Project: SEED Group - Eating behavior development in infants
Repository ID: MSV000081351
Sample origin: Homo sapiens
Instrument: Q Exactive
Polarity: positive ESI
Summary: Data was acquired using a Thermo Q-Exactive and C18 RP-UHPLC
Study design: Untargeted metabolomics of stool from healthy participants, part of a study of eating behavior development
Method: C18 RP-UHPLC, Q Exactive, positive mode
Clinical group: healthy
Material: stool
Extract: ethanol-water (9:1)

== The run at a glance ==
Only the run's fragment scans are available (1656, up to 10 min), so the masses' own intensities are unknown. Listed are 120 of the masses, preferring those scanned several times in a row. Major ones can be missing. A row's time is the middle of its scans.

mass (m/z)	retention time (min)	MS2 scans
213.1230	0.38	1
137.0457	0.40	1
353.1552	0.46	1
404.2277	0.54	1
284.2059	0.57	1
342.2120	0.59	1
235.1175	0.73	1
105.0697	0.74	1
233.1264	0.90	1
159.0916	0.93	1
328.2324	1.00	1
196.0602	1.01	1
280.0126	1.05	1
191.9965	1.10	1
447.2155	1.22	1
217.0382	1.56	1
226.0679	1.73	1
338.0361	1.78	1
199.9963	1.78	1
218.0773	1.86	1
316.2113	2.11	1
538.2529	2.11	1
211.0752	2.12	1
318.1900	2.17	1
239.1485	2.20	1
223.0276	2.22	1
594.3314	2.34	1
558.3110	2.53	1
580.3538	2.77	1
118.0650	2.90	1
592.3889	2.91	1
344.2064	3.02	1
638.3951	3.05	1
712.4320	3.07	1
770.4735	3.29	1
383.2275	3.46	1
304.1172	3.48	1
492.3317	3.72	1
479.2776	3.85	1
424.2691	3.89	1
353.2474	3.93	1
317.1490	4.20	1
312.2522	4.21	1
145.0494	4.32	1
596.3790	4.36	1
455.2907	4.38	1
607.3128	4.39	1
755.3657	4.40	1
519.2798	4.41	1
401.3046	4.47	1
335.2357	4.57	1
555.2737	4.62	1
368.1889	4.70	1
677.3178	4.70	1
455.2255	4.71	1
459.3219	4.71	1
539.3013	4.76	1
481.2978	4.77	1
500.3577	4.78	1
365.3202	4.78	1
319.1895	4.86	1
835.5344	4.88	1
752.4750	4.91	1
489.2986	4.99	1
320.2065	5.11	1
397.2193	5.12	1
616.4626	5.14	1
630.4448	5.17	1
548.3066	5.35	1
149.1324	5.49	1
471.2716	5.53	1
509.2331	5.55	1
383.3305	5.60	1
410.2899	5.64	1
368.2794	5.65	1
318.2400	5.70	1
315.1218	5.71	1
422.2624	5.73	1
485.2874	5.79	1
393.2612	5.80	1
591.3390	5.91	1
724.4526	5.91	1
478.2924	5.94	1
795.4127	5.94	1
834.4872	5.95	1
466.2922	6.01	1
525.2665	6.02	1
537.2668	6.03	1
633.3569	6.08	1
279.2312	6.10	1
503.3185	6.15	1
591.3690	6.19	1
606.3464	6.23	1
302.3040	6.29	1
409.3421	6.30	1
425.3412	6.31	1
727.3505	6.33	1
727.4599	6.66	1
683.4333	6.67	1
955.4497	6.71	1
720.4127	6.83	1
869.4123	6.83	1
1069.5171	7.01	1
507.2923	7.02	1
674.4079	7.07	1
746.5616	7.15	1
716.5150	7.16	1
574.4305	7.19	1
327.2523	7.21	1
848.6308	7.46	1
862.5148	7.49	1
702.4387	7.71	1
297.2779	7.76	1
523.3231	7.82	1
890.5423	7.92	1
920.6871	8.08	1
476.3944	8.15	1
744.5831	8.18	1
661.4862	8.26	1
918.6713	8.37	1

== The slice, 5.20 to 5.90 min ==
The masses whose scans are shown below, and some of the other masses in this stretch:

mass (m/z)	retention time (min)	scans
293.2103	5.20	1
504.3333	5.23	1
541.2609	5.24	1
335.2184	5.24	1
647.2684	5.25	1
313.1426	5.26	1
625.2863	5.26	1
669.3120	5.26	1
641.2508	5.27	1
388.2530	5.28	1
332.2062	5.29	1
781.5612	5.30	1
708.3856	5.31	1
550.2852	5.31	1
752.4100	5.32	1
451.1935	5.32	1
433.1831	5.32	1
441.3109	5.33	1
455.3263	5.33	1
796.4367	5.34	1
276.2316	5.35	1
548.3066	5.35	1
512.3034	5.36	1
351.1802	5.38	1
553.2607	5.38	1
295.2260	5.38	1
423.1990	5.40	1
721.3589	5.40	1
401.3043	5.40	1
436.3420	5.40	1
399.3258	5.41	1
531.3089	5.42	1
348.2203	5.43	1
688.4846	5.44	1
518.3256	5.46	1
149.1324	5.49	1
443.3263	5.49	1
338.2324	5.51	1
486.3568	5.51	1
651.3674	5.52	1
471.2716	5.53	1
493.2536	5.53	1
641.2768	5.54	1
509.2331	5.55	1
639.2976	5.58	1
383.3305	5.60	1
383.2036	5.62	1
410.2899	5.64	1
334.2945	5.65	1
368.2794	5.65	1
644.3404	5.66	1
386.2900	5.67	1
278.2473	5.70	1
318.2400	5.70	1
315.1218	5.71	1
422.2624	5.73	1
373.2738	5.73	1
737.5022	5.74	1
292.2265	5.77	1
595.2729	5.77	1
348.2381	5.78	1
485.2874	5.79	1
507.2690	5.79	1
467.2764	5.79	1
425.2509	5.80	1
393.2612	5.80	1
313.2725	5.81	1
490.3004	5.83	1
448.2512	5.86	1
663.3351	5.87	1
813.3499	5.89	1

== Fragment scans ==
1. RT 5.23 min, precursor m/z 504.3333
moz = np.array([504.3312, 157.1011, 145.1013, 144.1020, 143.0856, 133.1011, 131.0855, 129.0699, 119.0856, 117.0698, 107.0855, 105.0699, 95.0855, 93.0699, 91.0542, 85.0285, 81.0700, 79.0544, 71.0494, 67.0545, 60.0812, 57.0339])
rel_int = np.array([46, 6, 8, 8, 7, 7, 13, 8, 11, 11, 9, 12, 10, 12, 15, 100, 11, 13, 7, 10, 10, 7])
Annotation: The ion is C29H46NO6+. Confidence 0.93.
Peaks:
57.0339 C3H5O+
60.0812 C3H10N+
67.0545 C5H7+
71.0494 C4H7O+
79.0544 C6H7+
81.0700 C6H9+
85.0285 C4H5O2+
91.0542 C7H7+
93.0699 C7H9+
95.0855 C7H11+
105.0699 C8H9+
107.0855 C8H11+
117.0698 C9H9+
119.0856 C9H11+
129.0699 C10H9+
131.0855 C10H11+
143.0856 C11H11+
144.1020 C7H14NO2+
145.1013 C11H13+
157.1011 C12H13+
504.3312 C29H46NO6+ precursor

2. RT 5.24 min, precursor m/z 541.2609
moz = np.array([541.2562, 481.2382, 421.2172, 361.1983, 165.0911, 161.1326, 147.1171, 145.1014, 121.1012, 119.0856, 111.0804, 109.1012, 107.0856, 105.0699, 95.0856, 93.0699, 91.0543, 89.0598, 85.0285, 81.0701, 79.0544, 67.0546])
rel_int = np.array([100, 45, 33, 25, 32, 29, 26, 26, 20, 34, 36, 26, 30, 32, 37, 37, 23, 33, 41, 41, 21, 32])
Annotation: Mass differences fit C6H12O6 to 361.1983. By mass alone: 161.1326 C12H17+, 147.1171 C11H15+, 145.1014 C11H13+, 121.1012 C9H13+, 119.0856 C9H11+, 111.0804 C7H11O+, 109.1012 C8H13+, 107.0856 C8H11+, 105.0699 C8H9+, 95.0856 C7H11+, 93.0699 C7H9+, 91.0543 C7H7+, 89.0598 C4H9O2+, 85.0285 C4H5O2+, 81.0701 C6H9+, 79.0544 C6H7+, 67.0546 C5H7+. Ranked ion formulas (unconfirmed): C22H41N2O13+ 0.11.

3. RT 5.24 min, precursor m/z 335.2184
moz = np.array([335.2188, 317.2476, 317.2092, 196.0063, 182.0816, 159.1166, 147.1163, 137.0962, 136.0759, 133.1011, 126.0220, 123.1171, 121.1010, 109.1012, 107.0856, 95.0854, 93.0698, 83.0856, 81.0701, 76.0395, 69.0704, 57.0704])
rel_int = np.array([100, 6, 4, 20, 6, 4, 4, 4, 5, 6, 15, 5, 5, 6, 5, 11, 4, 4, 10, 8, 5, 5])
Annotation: Mass differences fit H2O to 317.2092. By mass alone: 137.0962 C9H13O+, 123.1171 C9H15+, 121.1010 C9H13+, 109.1012 C8H13+, 107.0856 C8H11+, 95.0854 C7H11+, 93.0698 C7H9+, 83.0856 C6H11+, 81.0701 C6H9+, 76.0395 C2H6NO2+, 69.0704 C5H9+, 57.0704 C4H9+.

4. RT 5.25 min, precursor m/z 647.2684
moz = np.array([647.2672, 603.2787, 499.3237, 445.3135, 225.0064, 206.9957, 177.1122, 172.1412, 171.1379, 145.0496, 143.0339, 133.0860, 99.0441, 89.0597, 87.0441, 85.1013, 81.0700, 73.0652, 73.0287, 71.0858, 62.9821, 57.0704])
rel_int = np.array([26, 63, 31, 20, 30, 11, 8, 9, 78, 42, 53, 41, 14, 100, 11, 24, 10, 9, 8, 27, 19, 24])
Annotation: Mass differences fit CO2 to 603.2787. By mass alone: 171.1379 C10H19O2+, 145.0496 C6H9O4+, 143.0339 C6H7O4+, 99.0441 C5H7O2+, 89.0597 C4H9O2+, 87.0441 C4H7O2+, 85.1013 C6H13+, 81.0700 C6H9+, 73.0652 C4H9O+, 73.0287 C3H5O2+, 71.0858 C5H11+, 57.0704 C4H9+. Ranked ion formulas (unconfirmed): C28H48NaO13S+ 0.15.

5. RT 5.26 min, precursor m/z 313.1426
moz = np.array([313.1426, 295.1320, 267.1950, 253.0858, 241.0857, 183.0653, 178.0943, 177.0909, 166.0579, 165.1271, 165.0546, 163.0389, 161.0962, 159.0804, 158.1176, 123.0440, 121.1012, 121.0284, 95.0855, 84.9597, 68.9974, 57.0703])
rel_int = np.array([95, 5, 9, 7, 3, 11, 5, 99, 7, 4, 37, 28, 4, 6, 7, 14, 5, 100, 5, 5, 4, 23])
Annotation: The ion is C19H21O4+. Confidence 0.98.
Peaks:
57.0703 C4H9+
68.9974 C3HO2+
95.0855 C7H11+
121.0284 C7H5O2+
121.1012 C9H13+
123.0440 C7H7O2+
159.0804 C11H11O+
163.0389 C9H7O3+
165.0546 C9H9O3+
177.0909 C11H13O2+
183.0653 C9H11O4+
253.0858 C16H13O3+ loss of C3H8O
295.1320 C19H19O3+ loss of H2O
313.1426 C19H21O4+ precursor

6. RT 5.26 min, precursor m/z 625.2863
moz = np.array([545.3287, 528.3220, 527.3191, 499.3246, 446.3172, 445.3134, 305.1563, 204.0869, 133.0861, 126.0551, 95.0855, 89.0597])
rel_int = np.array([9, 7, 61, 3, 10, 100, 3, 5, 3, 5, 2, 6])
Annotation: C26H50NaO13S+; most likely C26H50O13S as [M+Na]+. No structure assigned. This ion alone may not settle the call. Confidence 0.89.
Peaks:
89.0597 C4H9O2+
445.3134 C22H46NaO7+
527.3191 C26H48NaO9+ loss of H2O4S
545.3287 C26H50NaO10+ loss of SO3

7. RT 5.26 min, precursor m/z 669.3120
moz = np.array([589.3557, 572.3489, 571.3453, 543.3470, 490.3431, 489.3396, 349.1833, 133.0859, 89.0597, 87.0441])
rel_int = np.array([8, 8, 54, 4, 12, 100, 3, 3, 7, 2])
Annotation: Tentative composition C28H54NaO14S+. Confidence 0.51.
Peaks:
89.0597 C4H9O2+
489.3396 C24H50NaO8+
571.3453 C28H52NaO10+ loss of H2O4S
589.3557 C28H54NaO11+ loss of SO3

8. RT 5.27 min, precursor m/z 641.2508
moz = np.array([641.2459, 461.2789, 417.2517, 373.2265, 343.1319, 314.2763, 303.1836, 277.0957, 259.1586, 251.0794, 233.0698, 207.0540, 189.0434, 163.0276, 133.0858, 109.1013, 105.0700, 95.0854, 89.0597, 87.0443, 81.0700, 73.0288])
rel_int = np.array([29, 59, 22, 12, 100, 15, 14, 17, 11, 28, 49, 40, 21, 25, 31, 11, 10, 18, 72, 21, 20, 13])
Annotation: By mass alone: 109.1013 C8H13+, 105.0700 C8H9+, 95.0854 C7H11+, 89.0597 C4H9O2+, 87.0443 C4H7O2+, 81.0700 C6H9+, 73.0288 C3H5O2+.

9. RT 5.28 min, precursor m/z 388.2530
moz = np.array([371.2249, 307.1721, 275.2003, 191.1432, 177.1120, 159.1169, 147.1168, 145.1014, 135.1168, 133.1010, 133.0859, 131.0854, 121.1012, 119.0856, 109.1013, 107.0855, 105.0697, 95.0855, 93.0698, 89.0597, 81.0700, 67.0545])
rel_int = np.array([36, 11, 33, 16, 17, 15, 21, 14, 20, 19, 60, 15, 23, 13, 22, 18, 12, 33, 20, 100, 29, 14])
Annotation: Likely Octaethylene glycol, OCCOCCOCCOCCOCCOCCOCCOCCO (C16H34O9, [M+NH4]+). Confidence 0.82.
Possible structures for C16H34O9 [M+NH4]+ (probability):
0.82 Octaethylene glycol, OCCOCCOCCOCCOCCOCCOCCOCCO
0.18 none of these
Peaks:
67.0545 C5H7+
81.0700 C6H9+
89.0597 C4H9O2+ (*CCOCCO)
93.0698 C7H9+
95.0855 C7H11+
105.0697 C8H9+
107.0855 C8H11+
109.1013 C8H13+
119.0856 C9H11+
121.1012 C9H13+
131.0854 C10H11+
135.1168 C10H15+
145.1014 C11H13+
147.1168 C11H15+
159.1169 C12H15+
177.1120 C8H17O4+ (*CCOCCOCCOCCO)
191.1432 C13H19O+

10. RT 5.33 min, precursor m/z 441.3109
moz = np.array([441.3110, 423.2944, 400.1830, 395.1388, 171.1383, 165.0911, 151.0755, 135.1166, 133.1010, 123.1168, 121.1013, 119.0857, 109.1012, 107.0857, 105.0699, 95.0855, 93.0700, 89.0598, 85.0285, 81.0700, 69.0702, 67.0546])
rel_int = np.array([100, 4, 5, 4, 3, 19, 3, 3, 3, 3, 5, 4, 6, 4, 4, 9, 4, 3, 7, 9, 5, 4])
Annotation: By mass alone: 171.1383 C10H19O2+, 135.1166 C10H15+, 123.1168 C9H15+, 121.1013 C9H13+, 119.0857 C9H11+, 109.1012 C8H13+, 107.0857 C8H11+, 105.0699 C8H9+, 95.0855 C7H11+, 93.0700 C7H9+, 89.0598 C4H9O2+, 85.0285 C4H5O2+, 81.0700 C6H9+, 69.0702 C5H9+, 67.0546 C5H7+. Ranked ion formulas (unconfirmed): C27H41N2O3+ 0.49; C25H46O4P+ 0.10.

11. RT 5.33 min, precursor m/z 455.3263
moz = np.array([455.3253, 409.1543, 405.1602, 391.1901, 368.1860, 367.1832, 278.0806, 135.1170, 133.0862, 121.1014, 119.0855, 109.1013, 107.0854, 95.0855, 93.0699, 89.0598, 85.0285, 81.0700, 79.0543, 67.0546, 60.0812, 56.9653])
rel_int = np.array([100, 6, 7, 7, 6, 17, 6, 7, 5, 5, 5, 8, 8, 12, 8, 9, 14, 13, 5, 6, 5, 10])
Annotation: Tentative composition C28H43N2O3+. This scan alone may not settle the call. Confidence 0.80.
Peaks:
60.0812 C3H10N+
67.0546 C5H7+
79.0543 C6H7+
81.0700 C6H9+
85.0285 C4H5O2+
93.0699 C7H9+
95.0855 C7H11+
107.0854 C8H11+
109.1013 C8H13+
119.0855 C9H11+
121.1014 C9H13+
135.1170 C10H15+
455.3253 C28H43N2O3+ precursor

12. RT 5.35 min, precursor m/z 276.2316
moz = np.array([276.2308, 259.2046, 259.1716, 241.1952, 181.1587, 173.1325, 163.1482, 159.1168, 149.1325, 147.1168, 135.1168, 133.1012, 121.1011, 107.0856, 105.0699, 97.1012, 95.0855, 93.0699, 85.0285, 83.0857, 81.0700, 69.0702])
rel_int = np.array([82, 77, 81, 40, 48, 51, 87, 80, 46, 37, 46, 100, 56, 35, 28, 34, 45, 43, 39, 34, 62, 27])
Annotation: Tentative composition C18H30NO+. This ion alone may not settle the call. Confidence 0.62.
Peaks:
69.0702 C5H9+
81.0700 C6H9+
83.0857 C6H11+
93.0699 C7H9+
95.0855 C7H11+
97.1012 C7H13+
105.0699 C8H9+
107.0856 C8H11+
121.1011 C9H13+
135.1168 C10H15+
147.1168 C11H15+
149.1325 C11H17+
159.1168 C12H15+
163.1482 C12H19+
173.1325 C13H17+
181.1587 C12H21O+ loss of C6H9N
241.1952 C18H25+ loss of H2O + NH3
259.2046 C18H27O+ loss of NH3
276.2308 C18H30NO+ precursor

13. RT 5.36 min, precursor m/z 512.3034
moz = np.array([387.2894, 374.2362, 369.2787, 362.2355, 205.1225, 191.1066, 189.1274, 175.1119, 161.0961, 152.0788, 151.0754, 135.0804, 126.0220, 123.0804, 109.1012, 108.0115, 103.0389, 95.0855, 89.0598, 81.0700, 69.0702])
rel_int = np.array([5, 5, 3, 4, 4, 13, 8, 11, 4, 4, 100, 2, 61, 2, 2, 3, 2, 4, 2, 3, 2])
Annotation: C27H46NO6S+; most likely C27H45NO6S as [M+H]+. No structure assigned. Confidence 0.83.
Possible structures for C27H45NO6S [M+H]+ (probability):
0.17 Cc1c(O)cc2c(c1C)OC(C)(CCCC(C)CCCC(C)CCC(=O)NCCS(=O)(=O)O)CC2 (in silico)
0.83 none of these
Peaks:
95.0855 C7H11+
126.0220 C2H8NO3S+
151.0754 C9H11O2+
175.1119 C12H15O+
189.1274 C13H17O+
191.1066 C12H15O2+
374.2362 C19H36NO4S+
387.2894 C25H39O3+

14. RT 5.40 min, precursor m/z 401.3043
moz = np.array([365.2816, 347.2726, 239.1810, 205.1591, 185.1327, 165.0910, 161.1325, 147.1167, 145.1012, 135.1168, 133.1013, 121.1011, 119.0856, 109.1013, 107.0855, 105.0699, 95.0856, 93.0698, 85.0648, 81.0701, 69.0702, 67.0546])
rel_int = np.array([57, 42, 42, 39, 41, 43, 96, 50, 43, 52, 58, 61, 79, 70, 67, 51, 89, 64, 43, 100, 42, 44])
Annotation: Level 3: related to the [M+H-H2O]+ ion of ChenoDeoxyCholic acid, CC(CCC(=O)O)C1CCC2C3C(O)CC4CC(O)CCC4(C)C3CCC12C, with +C2H2 (+26.0157 Da). That gives C26H41O3+. The scaffold is a hypothesis.
Peaks:
67.0546 C5H7+
69.0702 C5H9+
81.0701 C6H9+
93.0698 C7H9+
95.0856 C7H11+
105.0699 C8H9+
107.0855 C8H11+
109.1013 C8H13+
119.0856 C9H11+
121.1011 C9H13+
135.1168 C10H15+
145.1012 C11H13+
147.1167 C11H15+
161.1325 C12H17+
185.1327 C14H17+
347.2726 C26H35+ loss of 3 H2O

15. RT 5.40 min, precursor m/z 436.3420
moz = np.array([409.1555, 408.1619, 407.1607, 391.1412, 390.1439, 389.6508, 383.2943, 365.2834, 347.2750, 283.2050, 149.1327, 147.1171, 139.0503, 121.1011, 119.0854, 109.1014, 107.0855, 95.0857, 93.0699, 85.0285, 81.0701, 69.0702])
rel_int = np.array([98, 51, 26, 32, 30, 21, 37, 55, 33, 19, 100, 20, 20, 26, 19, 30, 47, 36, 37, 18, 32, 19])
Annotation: The ion is C26H46NO4+. Confidence 0.93.
Possible structures (probability):
0.26 Maxacalcitol, C=C1C(=CC=C2CCCC3(C)C2CCC3C(C)OCCC(C)(C)O)CC(O)CC1O as [M+NH4]+
0.04 N-(3,12-Dihydroxycholan-24-yl)glycine, CC(CCCNCC(=O)O)C1CCC2C3CCC4CC(O)CCC4(C)C3CC(O)C12C as [M+H]+
0.70 none of these
Peaks:
69.0702 C5H9+
81.0701 C6H9+
85.0285 C4H5O2+
93.0699 C7H9+
95.0857 C7H11+
107.0855 C8H11+
109.1014 C8H13+
119.0854 C9H11+
121.1011 C9H13+
147.1171 C11H15+
149.1327 C11H17+
365.2834 C26H37O+
383.2943 C26H39O2+ loss of 2 H2O + NH3

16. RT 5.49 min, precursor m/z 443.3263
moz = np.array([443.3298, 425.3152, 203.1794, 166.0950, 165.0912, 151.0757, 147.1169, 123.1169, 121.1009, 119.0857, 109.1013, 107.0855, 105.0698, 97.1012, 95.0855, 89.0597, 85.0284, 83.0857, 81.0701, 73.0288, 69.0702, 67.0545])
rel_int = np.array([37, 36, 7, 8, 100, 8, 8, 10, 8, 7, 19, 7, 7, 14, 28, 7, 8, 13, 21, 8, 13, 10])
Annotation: Tentative composition C27H43N2O3+. This scan alone may not settle the call. Confidence 0.64.
Peaks:
67.0545 C5H7+
69.0702 C5H9+
73.0288 C3H5O2+
81.0701 C6H9+
83.0857 C6H11+
85.0284 C4H5O2+
95.0855 C7H11+
97.1012 C7H13+
105.0698 C8H9+
107.0855 C8H11+
109.1013 C8H13+
119.0857 C9H11+
121.1009 C9H13+
123.1169 C9H15+
147.1169 C11H15+
151.0757 C9H11O2+
165.0912 C10H13O2+
203.1794 C15H23+
425.3152 C27H41N2O2+ loss of H2O
443.3298 C27H43N2O3+ precursor

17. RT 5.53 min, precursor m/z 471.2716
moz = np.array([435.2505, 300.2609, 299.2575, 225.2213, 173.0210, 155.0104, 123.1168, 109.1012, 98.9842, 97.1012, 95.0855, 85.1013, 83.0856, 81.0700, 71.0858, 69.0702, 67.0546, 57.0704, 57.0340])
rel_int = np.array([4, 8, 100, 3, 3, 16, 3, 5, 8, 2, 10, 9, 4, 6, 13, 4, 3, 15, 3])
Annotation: Lipid LPG 15:0 (C21H43O9P, [M+H]+); chains and positions are not fixed. Confidence 0.94.
Peaks:
57.0704 C4H9+
69.0702 C5H9+
71.0858 C5H11+
81.0700 C6H9+
85.1013 C6H13+
95.0855 C7H11+
98.9842 H4O4P+
109.1012 C8H13+
155.0104 C3H8O5P+
299.2575 C18H35O3+

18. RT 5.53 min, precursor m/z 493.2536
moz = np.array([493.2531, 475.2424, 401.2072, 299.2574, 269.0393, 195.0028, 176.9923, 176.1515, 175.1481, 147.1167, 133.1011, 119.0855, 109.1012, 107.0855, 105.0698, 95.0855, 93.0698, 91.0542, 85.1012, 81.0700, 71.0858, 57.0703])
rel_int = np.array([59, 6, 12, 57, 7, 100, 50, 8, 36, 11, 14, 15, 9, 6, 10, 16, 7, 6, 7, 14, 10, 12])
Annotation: Comes out with scan 17, and the two masses fit one molecule, C21H43O9P, as [M+H]+ there and [M+Na]+ here. Likely the lipid LPG 15:0 (C21H43O9P, [M+Na]+). Confidence 0.87.
Peaks:
57.0703 C4H9+
71.0858 C5H11+
81.0700 C6H9+
85.1012 C6H13+
91.0542 C7H7+
93.0698 C7H9+
95.0855 C7H11+
105.0698 C8H9+
107.0855 C8H11+
109.1012 C8H13+
119.0855 C9H11+
147.1167 C11H15+
175.1481 C13H19+
176.9923 C3H7NaO5P+
195.0028 C3H9NaO6P+
269.0393 C6H15NaO8P+
299.2574 C18H35O3+
475.2424 C21H41NaO8P+ loss of H2O
493.2531 C21H43NaO9P+ precursor

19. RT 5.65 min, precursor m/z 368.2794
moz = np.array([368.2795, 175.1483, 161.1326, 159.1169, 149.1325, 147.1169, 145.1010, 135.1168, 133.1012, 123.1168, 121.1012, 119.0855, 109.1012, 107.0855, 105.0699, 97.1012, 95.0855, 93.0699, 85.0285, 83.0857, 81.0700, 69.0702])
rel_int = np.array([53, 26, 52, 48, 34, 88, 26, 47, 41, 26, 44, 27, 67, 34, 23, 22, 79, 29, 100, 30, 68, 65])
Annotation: The ion is C21H38NO4+. Confidence 1.00. Class: Fatty Acyls.
Peaks:
69.0702 C5H9+
81.0700 C6H9+
83.0857 C6H11+
85.0285 C4H5O2+
93.0699 C7H9+
95.0855 C7H11+
97.1012 C7H13+
105.0699 C8H9+
107.0855 C8H11+
109.1012 C8H13+
119.0855 C9H11+
121.1012 C9H13+
123.1168 C9H15+
135.1168 C10H15+
145.1010 C11H13+
147.1169 C11H15+
149.1325 C11H17+
159.1169 C12H15+
161.1326 C12H17+
175.1483 C13H19+
368.2795 C21H38NO4+ precursor

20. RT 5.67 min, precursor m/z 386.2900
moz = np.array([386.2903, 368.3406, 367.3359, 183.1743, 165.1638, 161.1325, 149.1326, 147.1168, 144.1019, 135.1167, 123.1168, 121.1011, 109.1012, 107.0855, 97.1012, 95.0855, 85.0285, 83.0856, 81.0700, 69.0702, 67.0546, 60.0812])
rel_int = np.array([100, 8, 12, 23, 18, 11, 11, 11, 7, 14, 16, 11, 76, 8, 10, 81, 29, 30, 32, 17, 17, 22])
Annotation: The ion is C21H40NO5+. Confidence 1.00.
Peaks:
60.0812 C3H10N+
67.0546 C5H7+
69.0702 C5H9+
81.0700 C6H9+
83.0856 C6H11+
85.0285 C4H5O2+
95.0855 C7H11+
97.1012 C7H13+
107.0855 C8H11+
109.1012 C8H13+
121.1011 C9H13+
123.1168 C9H15+
135.1167 C10H15+
144.1019 C7H14NO2+
147.1168 C11H15+
149.1326 C11H17+
161.1325 C12H17+
165.1638 C12H21+
183.1743 C12H23O+
386.2903 C21H40NO5+ precursor

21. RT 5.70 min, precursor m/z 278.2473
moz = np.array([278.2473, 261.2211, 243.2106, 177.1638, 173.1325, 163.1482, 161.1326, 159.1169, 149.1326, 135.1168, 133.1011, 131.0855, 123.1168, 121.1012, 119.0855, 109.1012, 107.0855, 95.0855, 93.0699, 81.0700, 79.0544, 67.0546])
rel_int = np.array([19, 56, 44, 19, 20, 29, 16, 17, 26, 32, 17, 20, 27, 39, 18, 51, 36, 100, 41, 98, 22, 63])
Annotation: The ion is C18H32NO+. Confidence 0.98.
Peaks:
67.0546 C5H7+
79.0544 C6H7+
81.0700 C6H9+
93.0699 C7H9+
95.0855 C7H11+
107.0855 C8H11+
109.1012 C8H13+
119.0855 C9H11+
121.1012 C9H13+
123.1168 C9H15+
131.0855 C10H11+
135.1168 C10H15+
149.1326 C11H17+
161.1326 C12H17+
163.1482 C12H19+
177.1638 C13H21+
243.2106 C18H27+ loss of H2O + NH3
261.2211 C18H29O+ loss of NH3
278.2473 C18H32NO+ precursor

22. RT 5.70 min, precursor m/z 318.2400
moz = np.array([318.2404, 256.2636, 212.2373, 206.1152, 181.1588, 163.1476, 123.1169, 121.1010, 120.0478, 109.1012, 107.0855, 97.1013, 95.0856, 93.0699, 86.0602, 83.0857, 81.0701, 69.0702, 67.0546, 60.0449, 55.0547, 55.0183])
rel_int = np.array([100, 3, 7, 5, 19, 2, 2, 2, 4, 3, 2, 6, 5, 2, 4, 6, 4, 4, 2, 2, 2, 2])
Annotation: Tentative composition C18H33NNaO2+. This ion alone may not settle the call. Confidence 0.78.
Peaks:
55.0183 C3H3O+
55.0547 C4H7+
60.0449 C2H6NO+
67.0546 C5H7+
69.0702 C5H9+
81.0701 C6H9+
83.0857 C6H11+
86.0602 C4H8NO+
93.0699 C7H9+
95.0856 C7H11+
97.1013 C7H13+
107.0855 C8H11+
109.1012 C8H13+
121.1010 C9H13+
123.1169 C9H15+
163.1476 C12H19+
181.1588 C12H21O+
206.1152 C10H17NNaO2+
212.2373 C14H30N+
318.2404 C18H33NNaO2+ precursor

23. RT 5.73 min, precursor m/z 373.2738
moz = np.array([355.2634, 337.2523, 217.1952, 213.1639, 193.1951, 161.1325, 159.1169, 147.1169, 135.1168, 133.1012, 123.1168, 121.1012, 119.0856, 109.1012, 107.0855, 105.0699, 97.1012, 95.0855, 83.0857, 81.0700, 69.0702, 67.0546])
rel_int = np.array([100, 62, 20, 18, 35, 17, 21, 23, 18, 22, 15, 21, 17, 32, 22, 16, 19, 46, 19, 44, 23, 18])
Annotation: The ion is C24H37O3+. Confidence 0.99. Class: Steroids and steroid derivatives.
Peaks:
67.0546 C5H7+
69.0702 C5H9+
81.0700 C6H9+
83.0857 C6H11+
95.0855 C7H11+
97.1012 C7H13+
105.0699 C8H9+
107.0855 C8H11+
109.1012 C8H13+
119.0856 C9H11+
121.1012 C9H13+
123.1168 C9H15+
135.1168 C10H15+
147.1169 C11H15+
159.1169 C12H15+
161.1325 C12H17+
193.1951 C14H25+
213.1639 C16H21+
217.1952 C16H25+
337.2523 C24H33O+ loss of 2 H2O
355.2634 C24H35O2+ loss of H2O

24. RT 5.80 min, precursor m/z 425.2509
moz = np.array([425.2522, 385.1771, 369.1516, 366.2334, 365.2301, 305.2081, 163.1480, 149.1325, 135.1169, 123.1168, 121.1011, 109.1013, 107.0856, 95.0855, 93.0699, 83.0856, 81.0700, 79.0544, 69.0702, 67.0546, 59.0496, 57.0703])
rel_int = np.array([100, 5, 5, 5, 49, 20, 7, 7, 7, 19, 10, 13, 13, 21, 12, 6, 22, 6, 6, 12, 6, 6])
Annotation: C21H38NaO7+; most likely C21H38O7 as [M+Na]+. No structure assigned. Confidence 0.92.
Peaks:
57.0703 C4H9+
59.0496 C3H7O+
67.0546 C5H7+
69.0702 C5H9+
79.0544 C6H7+
81.0700 C6H9+
83.0856 C6H11+
93.0699 C7H9+
95.0855 C7H11+
107.0856 C8H11+
109.1013 C8H13+
121.1011 C9H13+
123.1168 C9H15+
135.1169 C10H15+
149.1325 C11H17+
163.1480 C12H19+
305.2081 C17H30NaO3+
365.2301 C19H34NaO5+ loss of C2H4O2
425.2522 C21H38NaO7+ precursor

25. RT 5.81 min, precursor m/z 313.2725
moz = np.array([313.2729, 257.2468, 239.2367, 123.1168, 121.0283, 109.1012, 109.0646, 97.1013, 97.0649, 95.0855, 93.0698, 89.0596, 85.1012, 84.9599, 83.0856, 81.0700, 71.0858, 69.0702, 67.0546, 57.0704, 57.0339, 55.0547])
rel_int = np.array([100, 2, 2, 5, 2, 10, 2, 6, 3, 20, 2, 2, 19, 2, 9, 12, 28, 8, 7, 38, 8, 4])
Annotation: The ion is C19H37O3+. Confidence 1.00.
Peaks:
55.0547 C4H7+
57.0339 C3H5O+
57.0704 C4H9+
67.0546 C5H7+
69.0702 C5H9+
71.0858 C5H11+
81.0700 C6H9+
83.0856 C6H11+
85.1012 C6H13+
93.0698 C7H9+
95.0855 C7H11+
97.0649 C6H9O+
97.1013 C7H13+
109.0646 C7H9O+
109.1012 C8H13+
123.1168 C9H15+
239.2367 C16H31O+ loss of C3H6O2
257.2468 C16H33O2+ loss of C3H4O
313.2729 C19H37O3+ precursor

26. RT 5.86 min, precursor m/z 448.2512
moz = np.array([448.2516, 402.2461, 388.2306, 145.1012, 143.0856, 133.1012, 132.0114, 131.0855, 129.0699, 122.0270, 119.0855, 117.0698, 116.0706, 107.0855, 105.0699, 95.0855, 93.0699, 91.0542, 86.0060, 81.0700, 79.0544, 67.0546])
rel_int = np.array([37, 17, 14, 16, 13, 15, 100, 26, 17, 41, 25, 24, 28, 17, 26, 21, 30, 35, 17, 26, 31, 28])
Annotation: Level 4: C25H37NO4S | [M+H]+.
Peaks:
67.0546 C5H7+
79.0544 C6H7+
81.0700 C6H9+
86.0060 C3H4NS+
91.0542 C7H7+
93.0699 C7H9+
95.0855 C7H11+
105.0699 C8H9+
107.0855 C8H11+
116.0706 C5H10NO2+
117.0698 C9H9+
119.0855 C9H11+
122.0270 C3H8NO2S+
129.0699 C10H9+
131.0855 C10H11+
132.0114 C4H6NO2S+
143.0856 C11H11+
145.1012 C11H13+
388.2306 C23H34NO2S+ loss of C2H4O2
402.2461 C24H36NO2S+ loss of CH2O2
448.2516 C25H38NO4S+ precursor

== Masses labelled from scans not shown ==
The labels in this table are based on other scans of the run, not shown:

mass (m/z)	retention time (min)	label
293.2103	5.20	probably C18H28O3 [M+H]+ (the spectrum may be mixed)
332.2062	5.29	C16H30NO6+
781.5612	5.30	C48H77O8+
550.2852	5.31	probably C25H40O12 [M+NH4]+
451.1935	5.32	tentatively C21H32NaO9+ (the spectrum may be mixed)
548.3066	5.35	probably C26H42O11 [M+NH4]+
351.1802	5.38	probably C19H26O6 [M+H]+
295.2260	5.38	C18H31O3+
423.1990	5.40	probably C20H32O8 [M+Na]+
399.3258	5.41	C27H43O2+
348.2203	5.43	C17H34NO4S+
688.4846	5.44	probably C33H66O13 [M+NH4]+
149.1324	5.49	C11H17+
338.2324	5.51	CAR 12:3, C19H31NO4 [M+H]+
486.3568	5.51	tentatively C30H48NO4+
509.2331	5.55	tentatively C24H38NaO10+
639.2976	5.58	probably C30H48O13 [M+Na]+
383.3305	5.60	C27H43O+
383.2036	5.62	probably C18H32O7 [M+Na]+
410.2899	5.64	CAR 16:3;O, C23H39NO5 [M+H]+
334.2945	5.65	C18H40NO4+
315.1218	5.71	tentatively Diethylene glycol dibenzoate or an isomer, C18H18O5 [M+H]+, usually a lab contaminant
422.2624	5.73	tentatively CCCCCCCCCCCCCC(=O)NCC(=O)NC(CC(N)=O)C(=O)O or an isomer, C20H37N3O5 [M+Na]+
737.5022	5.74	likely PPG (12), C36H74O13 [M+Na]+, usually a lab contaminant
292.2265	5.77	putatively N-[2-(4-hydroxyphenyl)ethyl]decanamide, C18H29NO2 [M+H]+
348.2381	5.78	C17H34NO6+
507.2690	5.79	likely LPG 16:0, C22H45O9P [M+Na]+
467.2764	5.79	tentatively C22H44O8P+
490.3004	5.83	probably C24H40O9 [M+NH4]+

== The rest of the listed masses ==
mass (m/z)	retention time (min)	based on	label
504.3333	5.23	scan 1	C29H46NO6+
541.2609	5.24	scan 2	not assigned
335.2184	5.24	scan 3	not assigned
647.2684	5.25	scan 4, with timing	probably [M+2Na-H]+ of the molecule that gives 625.2863 (C26H50O13S)
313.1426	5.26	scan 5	C19H21O4+
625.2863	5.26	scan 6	probably C26H50O13S [M+Na]+
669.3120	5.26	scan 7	tentatively C28H54NaO14S+
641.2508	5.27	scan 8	not assigned
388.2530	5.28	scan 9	likely Octaethylene glycol, C16H34O9 [M+NH4]+, usually a lab contaminant
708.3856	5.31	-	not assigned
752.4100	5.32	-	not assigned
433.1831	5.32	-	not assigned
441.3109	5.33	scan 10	not assigned
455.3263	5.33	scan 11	tentatively C28H43N2O3+
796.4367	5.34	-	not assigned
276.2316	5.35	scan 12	tentatively C18H30NO+
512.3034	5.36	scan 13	probably C27H45NO6S [M+H]+
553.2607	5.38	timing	probably [M+Na]+ of the molecule that gives 548.3066 (C26H42O11)
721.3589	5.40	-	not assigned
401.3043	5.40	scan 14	C26H41O3+
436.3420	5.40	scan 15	C26H46NO4+
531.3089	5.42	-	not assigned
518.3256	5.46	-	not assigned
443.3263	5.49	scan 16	tentatively C27H43N2O3+
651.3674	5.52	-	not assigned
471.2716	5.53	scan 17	LPG 15:0, C21H43O9P [M+H]+
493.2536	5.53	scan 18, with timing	probably [M+Na]+ of the molecule that gives 471.2716 (LPG 15:0)
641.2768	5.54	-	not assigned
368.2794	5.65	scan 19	C21H38NO4+
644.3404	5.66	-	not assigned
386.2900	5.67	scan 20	C21H40NO5+
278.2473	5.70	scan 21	C18H32NO+
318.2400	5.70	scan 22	tentatively C18H33NNaO2+
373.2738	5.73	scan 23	C24H37O3+
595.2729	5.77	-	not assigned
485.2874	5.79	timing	probably [M+H]+ of the molecule that gives 507.2690 (likely LPG 16:0)
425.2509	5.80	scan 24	probably C21H38O7 [M+Na]+
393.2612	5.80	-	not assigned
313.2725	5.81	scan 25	C19H37O3+
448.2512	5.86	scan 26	probably C25H37NO4S [M+H]+
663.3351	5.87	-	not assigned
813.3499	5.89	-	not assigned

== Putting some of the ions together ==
- At 5.26 min, 2 masses probably come from one molecule, C26H50O13S: 625.2863 [M+Na]+ and 647.2684 [M+2Na-H]+.
- At 5.35 min, 2 masses probably come from one molecule, C26H42O11: 548.3066 [M+NH4]+ and 553.2607 [M+Na]+.
- At 5.53 min, 2 masses probably come from one molecule, LPG 15:0 (C21H43O9P): 471.2716 [M+H]+ and 493.2536 [M+Na]+.
- At 5.79 min, 2 masses probably come from one molecule, likely LPG 16:0 (C22H45O9P): 507.2690 [M+Na]+ and 485.2874 [M+H]+.